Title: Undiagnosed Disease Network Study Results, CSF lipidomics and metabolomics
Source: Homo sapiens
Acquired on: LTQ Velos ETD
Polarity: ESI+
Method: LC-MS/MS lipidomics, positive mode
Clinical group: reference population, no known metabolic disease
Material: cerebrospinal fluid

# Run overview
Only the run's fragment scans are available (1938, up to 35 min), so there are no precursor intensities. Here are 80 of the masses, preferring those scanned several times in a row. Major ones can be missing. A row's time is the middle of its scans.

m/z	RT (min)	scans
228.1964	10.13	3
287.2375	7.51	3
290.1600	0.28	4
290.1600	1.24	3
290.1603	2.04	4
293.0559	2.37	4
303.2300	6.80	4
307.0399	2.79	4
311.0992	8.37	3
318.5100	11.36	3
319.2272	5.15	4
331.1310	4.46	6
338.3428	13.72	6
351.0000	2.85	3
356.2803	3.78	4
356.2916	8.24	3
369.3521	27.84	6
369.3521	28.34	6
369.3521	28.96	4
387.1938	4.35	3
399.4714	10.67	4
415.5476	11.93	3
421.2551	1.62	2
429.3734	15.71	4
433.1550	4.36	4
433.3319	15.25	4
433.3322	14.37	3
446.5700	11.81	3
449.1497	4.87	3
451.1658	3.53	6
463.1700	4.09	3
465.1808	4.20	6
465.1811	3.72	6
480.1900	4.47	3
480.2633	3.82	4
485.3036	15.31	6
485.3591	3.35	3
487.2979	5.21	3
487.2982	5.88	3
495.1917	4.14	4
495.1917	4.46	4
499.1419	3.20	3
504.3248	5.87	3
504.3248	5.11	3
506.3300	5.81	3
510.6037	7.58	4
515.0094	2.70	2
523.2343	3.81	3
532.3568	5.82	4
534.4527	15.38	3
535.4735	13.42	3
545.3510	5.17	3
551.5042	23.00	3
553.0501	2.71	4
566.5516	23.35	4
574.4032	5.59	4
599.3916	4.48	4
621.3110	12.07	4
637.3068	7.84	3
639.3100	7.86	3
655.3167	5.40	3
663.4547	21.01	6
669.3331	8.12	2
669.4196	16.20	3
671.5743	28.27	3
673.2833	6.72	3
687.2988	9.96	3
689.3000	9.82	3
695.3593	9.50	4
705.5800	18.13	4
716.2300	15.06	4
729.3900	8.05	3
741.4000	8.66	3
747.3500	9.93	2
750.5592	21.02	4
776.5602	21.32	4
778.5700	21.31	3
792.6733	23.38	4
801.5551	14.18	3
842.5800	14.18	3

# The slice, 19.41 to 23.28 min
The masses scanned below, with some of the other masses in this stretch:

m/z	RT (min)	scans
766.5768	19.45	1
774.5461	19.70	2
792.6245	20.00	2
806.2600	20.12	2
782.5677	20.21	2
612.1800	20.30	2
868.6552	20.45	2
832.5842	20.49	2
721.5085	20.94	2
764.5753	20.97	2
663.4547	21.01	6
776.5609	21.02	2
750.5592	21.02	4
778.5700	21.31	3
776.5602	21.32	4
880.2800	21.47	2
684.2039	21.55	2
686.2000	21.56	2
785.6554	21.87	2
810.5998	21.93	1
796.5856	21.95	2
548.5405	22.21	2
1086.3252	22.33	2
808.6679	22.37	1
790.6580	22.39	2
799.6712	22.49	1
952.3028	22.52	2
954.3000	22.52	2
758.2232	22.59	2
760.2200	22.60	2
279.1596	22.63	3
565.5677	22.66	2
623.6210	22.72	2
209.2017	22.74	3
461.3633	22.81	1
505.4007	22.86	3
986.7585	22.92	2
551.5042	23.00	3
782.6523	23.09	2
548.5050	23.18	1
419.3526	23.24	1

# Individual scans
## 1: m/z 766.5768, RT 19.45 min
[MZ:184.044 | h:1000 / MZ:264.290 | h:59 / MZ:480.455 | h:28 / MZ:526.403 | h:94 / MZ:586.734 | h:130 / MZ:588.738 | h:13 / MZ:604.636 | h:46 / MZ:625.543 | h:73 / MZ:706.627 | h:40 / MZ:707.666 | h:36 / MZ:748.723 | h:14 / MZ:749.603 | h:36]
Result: Best ion formula, uncertain: C44H81NO7P+.

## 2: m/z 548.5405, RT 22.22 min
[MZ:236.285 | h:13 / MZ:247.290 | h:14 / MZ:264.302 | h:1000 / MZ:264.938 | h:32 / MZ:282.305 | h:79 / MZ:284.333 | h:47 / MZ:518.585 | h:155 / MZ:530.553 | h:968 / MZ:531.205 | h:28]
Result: Ion formula C36H70NO2+; adduct and structure open. This scan alone may not settle the call. Some main peaks are unassigned, so the spectrum may be mixed.

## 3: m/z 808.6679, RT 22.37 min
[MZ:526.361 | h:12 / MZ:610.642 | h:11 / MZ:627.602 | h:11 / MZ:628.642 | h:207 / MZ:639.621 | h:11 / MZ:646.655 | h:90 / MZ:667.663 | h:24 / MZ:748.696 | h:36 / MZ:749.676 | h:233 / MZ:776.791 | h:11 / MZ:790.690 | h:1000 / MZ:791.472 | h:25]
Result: Ion formula C48H90NO8+; adduct and structure open. This scan alone may not settle the call. Some main peaks are unassigned, so the spectrum may be mixed.

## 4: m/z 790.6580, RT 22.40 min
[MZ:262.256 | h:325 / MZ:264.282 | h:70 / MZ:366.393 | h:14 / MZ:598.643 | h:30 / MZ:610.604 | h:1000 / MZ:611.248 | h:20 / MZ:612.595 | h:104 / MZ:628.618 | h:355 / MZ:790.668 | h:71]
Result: A weak lead: HexCer 42:3;O2, C48H89NO8, [M+H-H2O]+.

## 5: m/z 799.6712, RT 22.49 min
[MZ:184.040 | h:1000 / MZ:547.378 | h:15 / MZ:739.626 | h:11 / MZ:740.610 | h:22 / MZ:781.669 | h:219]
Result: C46H92N2O6P+; most likely C46H91N2O6P as [M+H]+. No structure assigned. This scan alone may not settle the call.

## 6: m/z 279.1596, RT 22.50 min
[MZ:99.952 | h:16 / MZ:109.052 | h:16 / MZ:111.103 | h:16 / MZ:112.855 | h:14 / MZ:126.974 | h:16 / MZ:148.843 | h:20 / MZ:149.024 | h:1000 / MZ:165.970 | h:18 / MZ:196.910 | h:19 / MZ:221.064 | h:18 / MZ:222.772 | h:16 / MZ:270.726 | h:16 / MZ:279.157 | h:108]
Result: C16H23O4+; most likely C16H22O4 as [M+H]+. No structure assigned.
Ranked candidates for C16H22O4 [M+H]+: Diisobutyl phthalate, CC(C)COC(=O)c1ccccc1C(=O)OCC(C)C: 0.16 | Dibutyl phthalate, CCCCOC(=O)c1ccccc1C(=O)OCCCC: 0.09 | Octyl hydrogen phthalate, CCCCCCCCOC(=O)c1ccccc1C(=O)O: 0.07 | not listed: 0.68

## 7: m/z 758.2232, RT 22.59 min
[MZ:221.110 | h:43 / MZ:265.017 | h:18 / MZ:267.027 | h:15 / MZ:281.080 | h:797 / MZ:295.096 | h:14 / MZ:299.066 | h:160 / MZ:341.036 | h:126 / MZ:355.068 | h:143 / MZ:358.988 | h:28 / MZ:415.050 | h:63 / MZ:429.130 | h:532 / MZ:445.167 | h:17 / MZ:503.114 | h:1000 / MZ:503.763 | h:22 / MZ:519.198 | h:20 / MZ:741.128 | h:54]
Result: Likely siloxane background ion. This scan alone may not settle the call.

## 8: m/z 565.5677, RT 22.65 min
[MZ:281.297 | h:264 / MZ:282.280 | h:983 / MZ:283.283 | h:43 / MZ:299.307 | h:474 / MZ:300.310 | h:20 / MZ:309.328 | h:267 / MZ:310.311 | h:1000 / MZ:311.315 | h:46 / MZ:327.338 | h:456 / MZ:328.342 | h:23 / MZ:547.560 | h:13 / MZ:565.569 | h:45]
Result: [M+H]+ of C36H72N2O2; probably N-[2-(hexadecanoylamino)ethyl]octadecanamide, CCCCCCCCCCCCCCCCCC(=O)NCCNC(=O)CCCCCCCCCCCCCCC or a near isomer.

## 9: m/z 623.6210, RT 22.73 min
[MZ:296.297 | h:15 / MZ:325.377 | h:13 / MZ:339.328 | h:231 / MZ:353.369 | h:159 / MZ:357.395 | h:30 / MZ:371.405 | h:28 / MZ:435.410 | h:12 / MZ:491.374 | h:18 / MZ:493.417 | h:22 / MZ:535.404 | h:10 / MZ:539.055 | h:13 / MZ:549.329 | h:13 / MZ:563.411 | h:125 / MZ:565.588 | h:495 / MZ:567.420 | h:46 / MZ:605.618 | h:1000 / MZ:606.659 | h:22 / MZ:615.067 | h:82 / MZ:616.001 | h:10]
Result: Likely inorganic or metal-containing ion. This scan alone may not settle the call.

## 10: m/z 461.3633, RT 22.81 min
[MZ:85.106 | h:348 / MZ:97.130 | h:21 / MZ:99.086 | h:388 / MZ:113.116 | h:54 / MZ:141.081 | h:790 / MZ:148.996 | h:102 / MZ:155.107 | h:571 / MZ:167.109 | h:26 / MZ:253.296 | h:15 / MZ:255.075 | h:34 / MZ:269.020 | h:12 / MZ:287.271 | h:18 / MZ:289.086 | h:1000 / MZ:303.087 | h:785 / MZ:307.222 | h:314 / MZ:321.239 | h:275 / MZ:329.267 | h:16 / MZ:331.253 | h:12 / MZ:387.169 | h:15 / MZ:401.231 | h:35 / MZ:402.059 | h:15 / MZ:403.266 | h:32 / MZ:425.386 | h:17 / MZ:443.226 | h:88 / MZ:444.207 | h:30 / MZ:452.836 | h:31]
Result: Ion formula C29H49O4+; adduct and structure open. This scan alone may not settle the call. Some main peaks are unassigned, so the spectrum may be mixed.

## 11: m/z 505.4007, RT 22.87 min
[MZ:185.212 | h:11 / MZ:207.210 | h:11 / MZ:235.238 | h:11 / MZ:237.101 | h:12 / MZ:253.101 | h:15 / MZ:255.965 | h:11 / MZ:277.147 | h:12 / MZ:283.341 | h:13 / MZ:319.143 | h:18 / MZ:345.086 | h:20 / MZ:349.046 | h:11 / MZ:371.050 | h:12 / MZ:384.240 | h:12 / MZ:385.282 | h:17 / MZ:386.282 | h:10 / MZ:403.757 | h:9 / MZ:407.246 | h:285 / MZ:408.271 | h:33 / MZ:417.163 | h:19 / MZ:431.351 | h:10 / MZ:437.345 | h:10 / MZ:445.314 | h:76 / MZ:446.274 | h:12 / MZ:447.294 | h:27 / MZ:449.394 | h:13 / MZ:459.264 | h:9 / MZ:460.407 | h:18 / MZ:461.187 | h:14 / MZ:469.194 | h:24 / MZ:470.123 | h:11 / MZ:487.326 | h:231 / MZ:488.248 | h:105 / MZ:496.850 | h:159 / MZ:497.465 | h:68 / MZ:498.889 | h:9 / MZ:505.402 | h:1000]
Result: Best ion formula, uncertain: C30H53N2O4+. This scan alone may not settle the call.

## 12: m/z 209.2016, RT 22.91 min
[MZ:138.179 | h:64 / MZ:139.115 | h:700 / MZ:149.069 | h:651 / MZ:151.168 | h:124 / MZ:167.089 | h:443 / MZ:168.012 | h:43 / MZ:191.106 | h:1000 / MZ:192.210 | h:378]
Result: Ion formula C13H25N2+; adduct and structure open. This scan alone may not settle the call.

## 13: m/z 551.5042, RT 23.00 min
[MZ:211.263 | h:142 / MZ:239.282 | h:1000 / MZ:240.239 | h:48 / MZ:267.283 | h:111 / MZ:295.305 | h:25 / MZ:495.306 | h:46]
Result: Ion formula C35H67O4+; adduct and structure open. This scan alone may not settle the call.

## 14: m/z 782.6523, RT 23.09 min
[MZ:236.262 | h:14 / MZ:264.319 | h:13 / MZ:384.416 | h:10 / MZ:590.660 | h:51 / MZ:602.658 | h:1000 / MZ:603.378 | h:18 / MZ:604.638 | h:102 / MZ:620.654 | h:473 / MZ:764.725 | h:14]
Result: Ion formula C46H88NO8+; adduct and structure open. This scan alone may not settle the call.

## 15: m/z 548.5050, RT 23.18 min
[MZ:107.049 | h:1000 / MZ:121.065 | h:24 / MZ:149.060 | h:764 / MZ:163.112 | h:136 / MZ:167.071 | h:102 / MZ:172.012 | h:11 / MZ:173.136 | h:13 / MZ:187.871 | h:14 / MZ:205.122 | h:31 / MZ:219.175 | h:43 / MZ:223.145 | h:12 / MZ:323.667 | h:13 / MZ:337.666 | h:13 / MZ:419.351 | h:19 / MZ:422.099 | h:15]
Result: [M+NH4]+ of C35H62O3; probably Irganox 1076, CCCCCCCCCCCCCCCCCCOC(=O)CCc1cc(C(C)(C)C)c(O)c(C(C)(C)C)c1 or a near isomer.

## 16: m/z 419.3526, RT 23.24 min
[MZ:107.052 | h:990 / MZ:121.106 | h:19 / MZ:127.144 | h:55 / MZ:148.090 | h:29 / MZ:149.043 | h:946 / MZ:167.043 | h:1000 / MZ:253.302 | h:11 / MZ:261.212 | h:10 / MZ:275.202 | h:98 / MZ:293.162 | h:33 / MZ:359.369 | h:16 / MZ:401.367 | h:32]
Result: Best ion formula, uncertain: C27H47O3+. This scan alone may not settle the call. Some main peaks are unassigned, so the spectrum may be mixed.

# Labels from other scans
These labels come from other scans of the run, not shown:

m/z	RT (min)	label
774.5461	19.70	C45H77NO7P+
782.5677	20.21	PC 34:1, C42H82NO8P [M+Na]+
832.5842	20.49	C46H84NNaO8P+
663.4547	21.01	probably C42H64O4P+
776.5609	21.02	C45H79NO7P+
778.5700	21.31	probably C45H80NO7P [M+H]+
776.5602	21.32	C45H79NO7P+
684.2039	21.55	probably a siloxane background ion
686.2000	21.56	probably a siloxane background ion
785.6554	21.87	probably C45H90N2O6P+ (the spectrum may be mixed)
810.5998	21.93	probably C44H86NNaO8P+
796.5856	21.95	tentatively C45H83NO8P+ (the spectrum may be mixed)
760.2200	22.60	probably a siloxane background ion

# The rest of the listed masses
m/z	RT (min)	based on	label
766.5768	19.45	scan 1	tentatively C44H81NO7P+
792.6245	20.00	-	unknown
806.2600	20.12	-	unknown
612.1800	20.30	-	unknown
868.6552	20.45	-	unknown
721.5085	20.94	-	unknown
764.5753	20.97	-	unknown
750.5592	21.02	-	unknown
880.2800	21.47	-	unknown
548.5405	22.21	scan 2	probably C36H70NO2+ (the spectrum may be mixed)
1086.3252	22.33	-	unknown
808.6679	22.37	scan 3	probably C48H90NO8+ (the spectrum may be mixed)
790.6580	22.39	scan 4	tentatively HexCer 42:3;O2, C48H89NO8 [M+H-H2O]+
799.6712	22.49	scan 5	probably C46H91N2O6P [M+H]+
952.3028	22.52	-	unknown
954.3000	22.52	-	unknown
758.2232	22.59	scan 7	probably a siloxane background ion
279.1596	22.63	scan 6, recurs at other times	probably C16H22O4 [M+H]+ (perhaps background, or a peak's tail)
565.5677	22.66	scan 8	likely N-[2-(hexadecanoylamino)ethyl]octadecanamide or an isomer, C36H72N2O2 [M+H]+, usually a lab contaminant
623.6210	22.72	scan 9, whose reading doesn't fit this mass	unknown
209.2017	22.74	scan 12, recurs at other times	probably C13H25N2+ (perhaps background, or a peak's tail)
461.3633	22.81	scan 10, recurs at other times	probably C29H49O4+ (the spectrum may be mixed) (perhaps background, or a peak's tail)
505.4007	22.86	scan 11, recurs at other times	tentatively C30H53N2O4+ (perhaps background, or a peak's tail)
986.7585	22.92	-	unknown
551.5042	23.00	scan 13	probably C35H67O4+
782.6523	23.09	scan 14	probably C46H88NO8+
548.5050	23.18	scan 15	likely Irganox 1076 or an isomer, C35H62O3 [M+NH4]+, usually a lab contaminant
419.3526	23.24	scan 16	tentatively C27H47O3+ (the spectrum may be mixed)